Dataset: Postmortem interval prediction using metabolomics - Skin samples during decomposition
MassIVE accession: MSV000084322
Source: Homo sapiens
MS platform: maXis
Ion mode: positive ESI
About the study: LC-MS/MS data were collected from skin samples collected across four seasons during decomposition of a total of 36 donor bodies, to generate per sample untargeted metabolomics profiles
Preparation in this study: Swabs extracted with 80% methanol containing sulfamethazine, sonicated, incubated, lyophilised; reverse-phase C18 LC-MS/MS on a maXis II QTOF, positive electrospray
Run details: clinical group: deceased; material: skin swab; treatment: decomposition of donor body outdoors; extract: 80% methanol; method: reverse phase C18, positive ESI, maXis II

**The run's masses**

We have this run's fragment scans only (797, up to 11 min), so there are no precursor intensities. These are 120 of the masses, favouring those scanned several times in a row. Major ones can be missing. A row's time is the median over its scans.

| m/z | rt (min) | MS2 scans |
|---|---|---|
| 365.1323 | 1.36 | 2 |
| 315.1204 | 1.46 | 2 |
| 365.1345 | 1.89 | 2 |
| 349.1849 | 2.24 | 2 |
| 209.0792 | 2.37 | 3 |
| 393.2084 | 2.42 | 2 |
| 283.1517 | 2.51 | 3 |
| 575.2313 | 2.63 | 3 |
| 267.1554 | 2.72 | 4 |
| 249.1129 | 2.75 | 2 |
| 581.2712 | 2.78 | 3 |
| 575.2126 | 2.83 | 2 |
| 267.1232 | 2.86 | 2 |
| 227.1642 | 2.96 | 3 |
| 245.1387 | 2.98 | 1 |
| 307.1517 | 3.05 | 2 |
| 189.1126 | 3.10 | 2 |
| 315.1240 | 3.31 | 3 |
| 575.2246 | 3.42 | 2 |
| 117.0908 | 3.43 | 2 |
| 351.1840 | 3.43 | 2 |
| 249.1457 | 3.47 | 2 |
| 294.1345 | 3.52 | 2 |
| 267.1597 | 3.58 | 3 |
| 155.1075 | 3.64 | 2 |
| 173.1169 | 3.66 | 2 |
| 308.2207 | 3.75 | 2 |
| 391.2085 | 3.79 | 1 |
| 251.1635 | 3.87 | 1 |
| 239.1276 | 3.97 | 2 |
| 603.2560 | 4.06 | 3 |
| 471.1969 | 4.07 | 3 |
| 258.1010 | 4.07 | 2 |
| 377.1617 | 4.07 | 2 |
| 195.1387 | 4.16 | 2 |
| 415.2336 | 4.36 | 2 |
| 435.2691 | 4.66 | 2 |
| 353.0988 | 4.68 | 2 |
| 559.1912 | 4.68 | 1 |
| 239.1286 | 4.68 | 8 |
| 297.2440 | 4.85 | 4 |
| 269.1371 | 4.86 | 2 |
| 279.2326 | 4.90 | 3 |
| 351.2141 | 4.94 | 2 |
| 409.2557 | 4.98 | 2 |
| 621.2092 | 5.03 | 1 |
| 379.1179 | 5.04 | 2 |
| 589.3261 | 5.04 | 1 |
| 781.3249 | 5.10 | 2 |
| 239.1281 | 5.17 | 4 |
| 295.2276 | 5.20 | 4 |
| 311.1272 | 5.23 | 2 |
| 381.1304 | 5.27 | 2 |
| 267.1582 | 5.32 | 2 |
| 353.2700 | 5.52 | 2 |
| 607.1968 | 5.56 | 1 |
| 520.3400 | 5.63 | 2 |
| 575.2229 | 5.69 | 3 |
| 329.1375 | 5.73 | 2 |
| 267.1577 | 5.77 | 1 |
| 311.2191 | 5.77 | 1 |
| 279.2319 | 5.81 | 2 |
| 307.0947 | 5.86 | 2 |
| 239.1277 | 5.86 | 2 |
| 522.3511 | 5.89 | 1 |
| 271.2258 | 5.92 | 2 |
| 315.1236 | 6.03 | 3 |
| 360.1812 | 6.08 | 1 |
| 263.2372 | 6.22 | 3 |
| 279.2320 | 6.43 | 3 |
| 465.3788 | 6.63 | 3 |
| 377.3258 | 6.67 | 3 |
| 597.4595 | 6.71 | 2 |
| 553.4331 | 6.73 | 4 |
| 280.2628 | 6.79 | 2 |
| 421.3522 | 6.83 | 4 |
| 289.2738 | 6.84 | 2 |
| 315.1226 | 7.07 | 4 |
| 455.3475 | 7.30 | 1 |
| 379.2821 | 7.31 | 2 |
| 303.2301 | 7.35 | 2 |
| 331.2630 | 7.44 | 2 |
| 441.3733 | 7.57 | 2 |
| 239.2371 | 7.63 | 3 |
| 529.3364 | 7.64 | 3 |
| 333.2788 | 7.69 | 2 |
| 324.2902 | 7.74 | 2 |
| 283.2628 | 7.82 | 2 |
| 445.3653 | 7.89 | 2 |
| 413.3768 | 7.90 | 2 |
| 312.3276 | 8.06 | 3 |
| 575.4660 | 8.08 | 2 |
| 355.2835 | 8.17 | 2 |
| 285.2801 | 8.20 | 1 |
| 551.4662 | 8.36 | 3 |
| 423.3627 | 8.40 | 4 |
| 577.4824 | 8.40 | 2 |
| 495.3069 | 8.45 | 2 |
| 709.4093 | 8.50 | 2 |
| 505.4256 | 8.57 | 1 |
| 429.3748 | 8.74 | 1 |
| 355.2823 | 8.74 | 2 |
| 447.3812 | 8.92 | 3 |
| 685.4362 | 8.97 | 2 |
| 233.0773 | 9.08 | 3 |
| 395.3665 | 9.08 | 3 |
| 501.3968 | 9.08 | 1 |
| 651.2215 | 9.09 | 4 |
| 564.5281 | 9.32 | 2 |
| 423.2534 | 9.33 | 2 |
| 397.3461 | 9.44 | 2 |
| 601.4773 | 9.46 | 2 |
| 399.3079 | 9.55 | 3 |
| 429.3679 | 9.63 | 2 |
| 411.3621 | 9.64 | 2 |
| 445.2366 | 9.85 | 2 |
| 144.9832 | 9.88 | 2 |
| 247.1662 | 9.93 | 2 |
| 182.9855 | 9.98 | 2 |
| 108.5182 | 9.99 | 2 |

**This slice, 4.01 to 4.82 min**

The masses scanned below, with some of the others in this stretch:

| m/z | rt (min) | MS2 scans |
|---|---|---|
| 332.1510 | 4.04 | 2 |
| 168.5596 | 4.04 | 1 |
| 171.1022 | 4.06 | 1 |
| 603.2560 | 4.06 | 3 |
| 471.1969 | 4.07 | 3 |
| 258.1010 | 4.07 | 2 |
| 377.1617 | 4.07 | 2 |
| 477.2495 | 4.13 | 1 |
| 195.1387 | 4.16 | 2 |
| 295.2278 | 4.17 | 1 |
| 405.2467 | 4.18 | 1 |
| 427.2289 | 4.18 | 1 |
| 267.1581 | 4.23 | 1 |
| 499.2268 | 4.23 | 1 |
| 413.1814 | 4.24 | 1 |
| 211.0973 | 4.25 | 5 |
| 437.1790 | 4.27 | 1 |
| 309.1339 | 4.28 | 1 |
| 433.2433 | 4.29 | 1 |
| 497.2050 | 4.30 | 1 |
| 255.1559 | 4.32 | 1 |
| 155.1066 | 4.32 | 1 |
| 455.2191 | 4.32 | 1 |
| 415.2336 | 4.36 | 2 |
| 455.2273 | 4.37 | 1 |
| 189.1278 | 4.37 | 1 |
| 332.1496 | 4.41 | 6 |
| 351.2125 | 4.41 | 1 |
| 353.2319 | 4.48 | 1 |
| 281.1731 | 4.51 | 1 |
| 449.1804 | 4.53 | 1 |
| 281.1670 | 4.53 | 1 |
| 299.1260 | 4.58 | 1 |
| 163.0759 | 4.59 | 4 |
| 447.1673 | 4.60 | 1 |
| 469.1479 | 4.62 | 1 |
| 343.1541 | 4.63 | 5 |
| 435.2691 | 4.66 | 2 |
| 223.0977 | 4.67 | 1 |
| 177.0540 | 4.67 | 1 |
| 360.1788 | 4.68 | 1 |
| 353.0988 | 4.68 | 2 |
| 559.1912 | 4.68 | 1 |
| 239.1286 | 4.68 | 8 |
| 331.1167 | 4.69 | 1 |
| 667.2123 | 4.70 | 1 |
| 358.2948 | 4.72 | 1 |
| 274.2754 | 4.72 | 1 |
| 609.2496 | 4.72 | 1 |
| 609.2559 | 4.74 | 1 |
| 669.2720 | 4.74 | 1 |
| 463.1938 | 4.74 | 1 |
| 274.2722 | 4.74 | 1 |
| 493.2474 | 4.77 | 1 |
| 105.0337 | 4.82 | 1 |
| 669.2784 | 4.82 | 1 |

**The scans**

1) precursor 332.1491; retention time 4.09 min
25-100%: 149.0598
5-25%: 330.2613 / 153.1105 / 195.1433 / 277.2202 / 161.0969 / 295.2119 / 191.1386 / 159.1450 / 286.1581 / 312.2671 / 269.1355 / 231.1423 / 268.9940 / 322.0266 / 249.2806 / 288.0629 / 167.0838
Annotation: Composition C18H22NO5+; not identified further. This scan alone may not settle the call.
Assigned peaks: m/z 149.0598 C9H9O2+ | m/z 161.0969 C11H13O+ | m/z 167.0838 C13H11+

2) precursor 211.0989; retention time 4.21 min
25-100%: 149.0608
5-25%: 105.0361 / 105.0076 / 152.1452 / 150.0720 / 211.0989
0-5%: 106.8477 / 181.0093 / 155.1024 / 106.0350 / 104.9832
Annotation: Ion C11H15O4+, likely [M+H]+ of C11H14O4; structure open.
Candidates for C11H14O4 [M+H]+, with the chance of each: 2-(2-Hydroxyethoxy)ethyl benzoate, O=C(OCCOCCO)c1ccccc1 (22%) | 2-(methoxymethoxy)ethyl benzoate, COCOCCOC(=O)c1ccccc1 (5%) | something else (73%)
Assigned peaks: m/z 149.0608 C9H9O2+ | m/z 211.0989 C11H15O4+ precursor

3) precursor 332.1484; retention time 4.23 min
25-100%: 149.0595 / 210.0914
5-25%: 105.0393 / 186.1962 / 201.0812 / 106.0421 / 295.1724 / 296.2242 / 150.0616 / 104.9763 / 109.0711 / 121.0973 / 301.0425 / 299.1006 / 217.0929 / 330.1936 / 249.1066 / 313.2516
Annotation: Tentative composition C18H22NO5+. Much of the strong signal is not assigned to this ion.

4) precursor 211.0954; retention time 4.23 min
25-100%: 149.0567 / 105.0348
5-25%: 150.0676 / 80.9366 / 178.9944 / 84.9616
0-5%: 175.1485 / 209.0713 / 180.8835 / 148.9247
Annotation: Composition C11H15O4+; not identified further. This scan alone may not settle the call. Much of the strong signal is not assigned to this ion.

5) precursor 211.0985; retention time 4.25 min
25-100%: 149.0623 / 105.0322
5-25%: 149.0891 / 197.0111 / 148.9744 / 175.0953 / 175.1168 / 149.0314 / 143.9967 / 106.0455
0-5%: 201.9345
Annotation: Ranked ion formulas (unconfirmed): C8H19O4S+ 0.21.

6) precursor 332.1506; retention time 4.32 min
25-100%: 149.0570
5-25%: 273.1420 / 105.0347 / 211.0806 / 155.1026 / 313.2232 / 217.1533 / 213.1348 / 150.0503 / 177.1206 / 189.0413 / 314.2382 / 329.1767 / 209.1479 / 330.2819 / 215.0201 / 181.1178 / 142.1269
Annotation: Composition C18H22NO5+; not identified further. This scan alone may not settle the call. Much of the strong signal is not assigned to this ion.

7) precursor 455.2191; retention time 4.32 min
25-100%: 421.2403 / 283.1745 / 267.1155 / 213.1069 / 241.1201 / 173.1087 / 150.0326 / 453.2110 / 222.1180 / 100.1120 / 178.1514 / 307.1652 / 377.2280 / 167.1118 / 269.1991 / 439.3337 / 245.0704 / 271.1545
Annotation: Tentative composition C21H36NaO9+. This ion alone may not settle the call.

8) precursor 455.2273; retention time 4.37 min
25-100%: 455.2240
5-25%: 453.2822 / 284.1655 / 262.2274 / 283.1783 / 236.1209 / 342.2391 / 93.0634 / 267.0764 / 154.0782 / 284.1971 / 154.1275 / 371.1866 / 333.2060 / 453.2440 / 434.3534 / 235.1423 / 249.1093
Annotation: Tentative composition C21H36NaO9+. This ion alone may not settle the call.

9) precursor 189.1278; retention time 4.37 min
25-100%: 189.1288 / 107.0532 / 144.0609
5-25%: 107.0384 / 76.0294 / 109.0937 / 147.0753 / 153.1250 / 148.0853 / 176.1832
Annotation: Tentative composition C13H17O+. Possibly formed in the source. Much of the strong signal is not assigned to this ion.

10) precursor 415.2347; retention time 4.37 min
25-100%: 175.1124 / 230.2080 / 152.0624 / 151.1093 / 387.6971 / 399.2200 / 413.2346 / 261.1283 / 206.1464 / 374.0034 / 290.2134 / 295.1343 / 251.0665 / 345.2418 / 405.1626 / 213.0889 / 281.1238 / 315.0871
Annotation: Tentative composition C21H35O8+. Possibly formed in the source. Much of the strong signal is not assigned to this ion.

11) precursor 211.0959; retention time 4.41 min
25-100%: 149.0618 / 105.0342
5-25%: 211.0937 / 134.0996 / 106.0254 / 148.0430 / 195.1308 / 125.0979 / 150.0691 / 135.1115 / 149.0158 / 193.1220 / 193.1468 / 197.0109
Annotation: Tentative composition C11H15O4+. Much of the strong signal is not assigned to this ion.

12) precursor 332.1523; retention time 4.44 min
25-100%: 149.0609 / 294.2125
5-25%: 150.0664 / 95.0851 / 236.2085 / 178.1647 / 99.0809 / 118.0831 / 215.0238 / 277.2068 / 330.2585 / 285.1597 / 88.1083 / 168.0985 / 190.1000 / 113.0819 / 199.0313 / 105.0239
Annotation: Composition C18H22NO5+; not identified further. This scan alone may not settle the call.
Assigned peaks: m/z 95.0851 C7H11+ | m/z 99.0809 C6H11O+ | m/z 149.0609 C9H9O2+

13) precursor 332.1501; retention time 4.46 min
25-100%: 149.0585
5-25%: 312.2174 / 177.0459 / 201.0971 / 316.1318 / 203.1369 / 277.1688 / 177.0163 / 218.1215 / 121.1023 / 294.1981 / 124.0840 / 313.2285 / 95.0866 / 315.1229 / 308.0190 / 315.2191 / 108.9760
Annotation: Tentative composition C18H22NO5+. This scan alone may not settle the call.

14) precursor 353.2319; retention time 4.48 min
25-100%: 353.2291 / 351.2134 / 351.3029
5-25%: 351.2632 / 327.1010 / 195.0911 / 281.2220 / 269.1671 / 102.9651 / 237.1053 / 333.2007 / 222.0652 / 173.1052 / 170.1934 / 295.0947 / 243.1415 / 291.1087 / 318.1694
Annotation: Tentative composition C20H33O5+. This scan alone may not settle the call.

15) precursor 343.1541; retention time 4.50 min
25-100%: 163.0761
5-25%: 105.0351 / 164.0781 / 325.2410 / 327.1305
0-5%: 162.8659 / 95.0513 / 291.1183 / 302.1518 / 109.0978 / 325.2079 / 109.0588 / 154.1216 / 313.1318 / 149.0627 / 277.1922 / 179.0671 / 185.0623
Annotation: [M+H]+ of C20H22O5, probably Di(propylene glycol) dibenzoate, CC(COCC(C)OC(=O)c1ccccc1)OC(=O)c1ccccc1. This scan alone may not settle the call.
Candidates for C20H22O5 [M+H]+, with the chance of each: Di(propylene glycol) dibenzoate, CC(COCC(C)OC(=O)c1ccccc1)OC(=O)c1ccccc1 (72%) | 2-(2-benzoyloxypropoxy)propyl benzoate, CC(COC(=O)c1ccccc1)OCC(C)OC(=O)c1ccccc1 (5%) | something else (23%)
Assigned peaks: m/z 105.0351 C7H5O+ benzoyl | m/z 163.0761 C10H11O2+

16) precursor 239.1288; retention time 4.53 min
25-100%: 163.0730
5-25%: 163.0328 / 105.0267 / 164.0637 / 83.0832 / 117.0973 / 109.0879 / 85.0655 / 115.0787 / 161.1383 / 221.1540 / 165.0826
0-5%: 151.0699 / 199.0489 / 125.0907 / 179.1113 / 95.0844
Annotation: Tentative composition C13H19O4+. This scan alone may not settle the call. Much of the strong signal is not assigned to this ion.

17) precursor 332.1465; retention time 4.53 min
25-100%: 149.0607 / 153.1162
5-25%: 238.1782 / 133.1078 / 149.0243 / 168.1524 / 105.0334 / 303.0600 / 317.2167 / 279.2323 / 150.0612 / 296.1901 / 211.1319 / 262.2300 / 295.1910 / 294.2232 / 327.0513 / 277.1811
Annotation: Composition C18H22NO5+; not identified further. This scan alone may not settle the call.
Assigned peaks: m/z 105.0334 C7H5O+ | m/z 149.0243 C8H5O3+ | m/z 149.0607 C9H9O2+ | m/z 211.1319 C12H19O3+

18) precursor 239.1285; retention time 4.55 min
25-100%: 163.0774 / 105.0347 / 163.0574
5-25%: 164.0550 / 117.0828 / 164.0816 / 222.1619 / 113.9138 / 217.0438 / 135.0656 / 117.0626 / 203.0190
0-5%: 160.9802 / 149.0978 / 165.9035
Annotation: Composition C13H19O4+; not identified further. This scan alone may not settle the call. Much of the strong signal is not assigned to this ion.

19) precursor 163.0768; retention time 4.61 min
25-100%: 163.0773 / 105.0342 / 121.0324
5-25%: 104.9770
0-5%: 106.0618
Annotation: Ion C10H11O2+, likely [M+H]+ of C10H10O2; structure open. This scan alone may not settle the call.
Candidates for C10H10O2 [M+H]+, with the chance of each: Benzoylacetone, CC(=O)CC(=O)c1ccccc1 (31%) | [6-(2-methoxyethenyl)cyclohexa-2,4-dien-1-ylidene]methanone, COC=CC1C=CC=CC1=C=O (12%) | Allyl benzoate, C=CCOC(=O)c1ccccc1 (7%) | something else (50%)
Assigned peaks: m/z 105.0342 C7H5O+ | m/z 163.0773 C10H11O2+ precursor

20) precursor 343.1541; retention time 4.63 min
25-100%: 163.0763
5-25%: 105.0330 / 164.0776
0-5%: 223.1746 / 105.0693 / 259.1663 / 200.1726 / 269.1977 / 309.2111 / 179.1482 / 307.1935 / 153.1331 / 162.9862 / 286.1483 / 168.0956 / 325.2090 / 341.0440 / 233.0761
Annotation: Tentatively Di(propylene glycol) dibenzoate, CC(COCC(C)OC(=O)c1ccccc1)OC(=O)c1ccccc1 (C20H22O5, [M+H]+). This scan alone may not settle the call.
Candidates for C20H22O5 [M+H]+, with the chance of each: Di(propylene glycol) dibenzoate, CC(COCC(C)OC(=O)c1ccccc1)OC(=O)c1ccccc1 (50%) | 2-(2-benzoyloxypropoxy)propyl benzoate, CC(COC(=O)c1ccccc1)OCC(C)OC(=O)c1ccccc1 (7%) | 3-(3-benzoyloxypropoxy)propyl benzoate, O=C(OCCCOCCCOC(=O)c1ccccc1)c1ccccc1 (5%) | something else (38%)
Assigned peaks: m/z 105.0330 C7H5O+ | m/z 163.0763 C10H11O2+

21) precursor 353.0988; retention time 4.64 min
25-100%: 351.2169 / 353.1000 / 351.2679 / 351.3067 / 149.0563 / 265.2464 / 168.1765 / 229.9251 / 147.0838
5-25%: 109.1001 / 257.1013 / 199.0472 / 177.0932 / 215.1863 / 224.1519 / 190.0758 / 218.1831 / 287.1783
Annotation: Tentative composition C18H18NaO6+. This ion alone may not settle the call. Much of the strong signal is not assigned to this ion.

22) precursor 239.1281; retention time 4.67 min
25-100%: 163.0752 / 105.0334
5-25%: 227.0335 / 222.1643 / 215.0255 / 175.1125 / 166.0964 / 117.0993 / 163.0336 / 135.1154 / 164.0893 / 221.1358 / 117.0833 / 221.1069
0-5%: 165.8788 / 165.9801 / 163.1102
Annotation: Ion C13H19O4+, likely [M+H]+ of C13H18O4; structure open. Likely class: Benzene and substituted derivatives. This scan alone may not settle the call.
Assigned peaks: m/z 105.0334 C7H5O+ | m/z 135.1154 C10H15+ | m/z 163.0752 C10H11O2+ | m/z 175.1125 C12H15O+

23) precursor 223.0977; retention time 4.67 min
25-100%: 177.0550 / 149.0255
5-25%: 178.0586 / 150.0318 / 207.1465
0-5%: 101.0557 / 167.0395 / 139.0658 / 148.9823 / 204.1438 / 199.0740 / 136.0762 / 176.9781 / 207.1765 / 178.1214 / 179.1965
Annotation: Tentatively Diethyl phthalate, CCOC(=O)c1ccccc1C(=O)OCC (C12H14O4, [M+H]+). This scan alone may not settle the call.
Candidates for C12H14O4 [M+H]+, with the chance of each: Diethyl phthalate, CCOC(=O)c1ccccc1C(=O)OCC (69%) | 3,3-diethoxy-2-benzofuran-1-one, CCOC1(OCC)OC(=O)c2ccccc21 (5%) | something else (26%)
Assigned peaks: m/z 177.0550 C10H9O3+

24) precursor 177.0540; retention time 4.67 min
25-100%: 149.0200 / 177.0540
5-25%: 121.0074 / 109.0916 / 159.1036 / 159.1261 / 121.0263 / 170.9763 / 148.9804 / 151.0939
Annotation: Composition C10H9O3+; not identified further. This scan alone may not settle the call. Much of the strong signal is not assigned to this ion.

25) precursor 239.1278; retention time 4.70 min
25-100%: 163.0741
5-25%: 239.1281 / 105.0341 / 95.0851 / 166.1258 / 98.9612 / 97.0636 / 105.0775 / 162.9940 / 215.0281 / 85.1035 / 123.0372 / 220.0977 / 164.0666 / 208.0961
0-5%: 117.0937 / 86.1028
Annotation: Ion C13H19O4+, likely [M+H]+ of C13H18O4; structure open. Likely class: Benzene and substituted derivatives. This scan alone may not settle the call.
Assigned peaks: m/z 95.0851 C7H11+ | m/z 97.0636 C6H9O+ | m/z 105.0341 C7H5O+ | m/z 163.0741 C10H11O2+ | m/z 239.1281 C13H19O4+ precursor

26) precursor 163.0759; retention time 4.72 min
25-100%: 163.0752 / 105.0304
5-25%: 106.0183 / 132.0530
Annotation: Composition C10H11O2+; not identified further. This scan alone may not settle the call.

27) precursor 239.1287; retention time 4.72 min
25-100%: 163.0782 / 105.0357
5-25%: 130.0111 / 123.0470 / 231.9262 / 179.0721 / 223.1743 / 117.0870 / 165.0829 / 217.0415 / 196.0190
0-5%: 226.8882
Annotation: Composition C13H19O4+; not identified further. This scan alone may not settle the call. Much of the strong signal is not assigned to this ion.

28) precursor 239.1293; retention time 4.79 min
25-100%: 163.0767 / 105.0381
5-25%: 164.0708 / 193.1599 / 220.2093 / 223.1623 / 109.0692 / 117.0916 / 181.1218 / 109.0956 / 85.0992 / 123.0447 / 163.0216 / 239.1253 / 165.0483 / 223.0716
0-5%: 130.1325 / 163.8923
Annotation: Ion C13H19O4+, likely [M+H]+ of C13H18O4; structure open. Likely class: Benzene and substituted derivatives. This scan alone may not settle the call.
Assigned peaks: m/z 117.0916 C6H13O2+ | m/z 123.0447 C7H7O2+ | m/z 163.0767 C10H11O2+ | m/z 181.1218 C11H17O2+ | m/z 239.1253 C13H19O4+ precursor

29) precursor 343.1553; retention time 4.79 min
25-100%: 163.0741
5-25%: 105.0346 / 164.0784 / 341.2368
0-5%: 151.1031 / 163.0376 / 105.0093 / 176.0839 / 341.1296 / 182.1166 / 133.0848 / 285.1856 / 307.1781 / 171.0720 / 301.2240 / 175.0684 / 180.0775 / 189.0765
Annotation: Tentatively Di(propylene glycol) dibenzoate, CC(COCC(C)OC(=O)c1ccccc1)OC(=O)c1ccccc1 (C20H22O5, [M+H]+). This scan alone may not settle the call.
Candidates for C20H22O5 [M+H]+, with the chance of each: Di(propylene glycol) dibenzoate, CC(COCC(C)OC(=O)c1ccccc1)OC(=O)c1ccccc1 (59%) | 2-(2-benzoyloxypropoxy)propyl benzoate, CC(COC(=O)c1ccccc1)OCC(C)OC(=O)c1ccccc1 (4%) | something else (37%)
Assigned peaks: m/z 105.0346 C7H5O+ | m/z 163.0741 C10H11O2+

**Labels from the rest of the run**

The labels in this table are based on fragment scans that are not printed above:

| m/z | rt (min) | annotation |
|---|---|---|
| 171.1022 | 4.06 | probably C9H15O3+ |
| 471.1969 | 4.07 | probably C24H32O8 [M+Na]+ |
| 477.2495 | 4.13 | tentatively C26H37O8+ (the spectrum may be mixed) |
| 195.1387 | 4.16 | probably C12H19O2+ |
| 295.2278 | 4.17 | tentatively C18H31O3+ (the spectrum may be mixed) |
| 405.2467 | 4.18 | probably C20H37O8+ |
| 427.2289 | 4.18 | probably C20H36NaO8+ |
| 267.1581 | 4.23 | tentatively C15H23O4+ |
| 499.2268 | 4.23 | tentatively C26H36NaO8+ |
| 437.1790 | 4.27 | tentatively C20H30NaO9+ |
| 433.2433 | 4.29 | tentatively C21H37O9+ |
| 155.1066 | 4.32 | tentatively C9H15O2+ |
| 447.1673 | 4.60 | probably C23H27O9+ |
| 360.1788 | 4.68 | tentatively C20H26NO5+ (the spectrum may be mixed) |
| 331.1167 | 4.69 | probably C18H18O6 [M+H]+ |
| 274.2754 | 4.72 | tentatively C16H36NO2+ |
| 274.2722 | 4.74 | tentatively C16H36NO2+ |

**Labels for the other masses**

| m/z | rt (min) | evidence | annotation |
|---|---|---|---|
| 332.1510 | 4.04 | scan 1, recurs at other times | probably C18H22NO5+ (perhaps background, or a peak's tail) |
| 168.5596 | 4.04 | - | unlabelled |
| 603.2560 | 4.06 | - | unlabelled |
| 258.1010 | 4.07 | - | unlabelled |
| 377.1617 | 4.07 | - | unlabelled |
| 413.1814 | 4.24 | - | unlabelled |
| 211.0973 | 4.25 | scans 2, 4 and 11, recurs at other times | probably C11H14O4 [M+H]+ (perhaps background, or a peak's tail) |
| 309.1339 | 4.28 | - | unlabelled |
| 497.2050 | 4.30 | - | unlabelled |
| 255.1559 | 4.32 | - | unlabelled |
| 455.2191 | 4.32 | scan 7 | tentatively C21H36NaO9+ |
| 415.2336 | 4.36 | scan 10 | tentatively C21H35O8+ (the spectrum may be mixed) |
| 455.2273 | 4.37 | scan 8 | tentatively C21H36NaO9+ |
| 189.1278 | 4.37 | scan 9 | tentatively C13H17O+ (the spectrum may be mixed) |
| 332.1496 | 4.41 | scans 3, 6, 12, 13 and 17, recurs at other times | tentatively C18H22NO5+ (the spectrum may be mixed) (perhaps background, or a peak's tail) |
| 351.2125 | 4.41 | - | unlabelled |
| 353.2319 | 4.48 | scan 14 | tentatively C20H33O5+ |
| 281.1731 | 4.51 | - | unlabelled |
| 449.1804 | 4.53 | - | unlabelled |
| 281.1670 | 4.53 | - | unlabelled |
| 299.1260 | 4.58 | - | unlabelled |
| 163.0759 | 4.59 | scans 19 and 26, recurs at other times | probably C10H10O2 [M+H]+ (perhaps background, or a peak's tail) |
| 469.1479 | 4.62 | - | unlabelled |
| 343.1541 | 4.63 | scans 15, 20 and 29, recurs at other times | likely Di(propylene glycol) dibenzoate, C20H22O5 [M+H]+, usually a lab contaminant (perhaps background, or a peak's tail) |
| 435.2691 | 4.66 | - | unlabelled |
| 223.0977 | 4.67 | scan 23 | tentatively Diethyl phthalate, C12H14O4 [M+H]+, usually a lab contaminant |
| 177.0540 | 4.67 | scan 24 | probably C10H9O3+ (the spectrum may be mixed) |
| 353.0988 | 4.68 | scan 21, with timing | probably [M+Na]+ of the molecule that gives 331.1167 (C18H18O6) |
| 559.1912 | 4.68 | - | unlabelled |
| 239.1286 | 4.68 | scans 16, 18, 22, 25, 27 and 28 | probably C13H18O4 [M+H]+ |
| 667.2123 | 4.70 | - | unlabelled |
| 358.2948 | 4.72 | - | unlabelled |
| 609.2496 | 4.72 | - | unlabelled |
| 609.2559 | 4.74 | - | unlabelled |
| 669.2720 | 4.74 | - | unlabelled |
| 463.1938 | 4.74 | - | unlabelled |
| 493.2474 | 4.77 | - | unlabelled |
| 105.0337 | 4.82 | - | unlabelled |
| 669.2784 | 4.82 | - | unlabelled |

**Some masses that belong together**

- At 4.69 min, 2 masses probably come from one molecule, C18H18O6: 331.1167 [M+H]+ and 353.0988 [M+Na]+.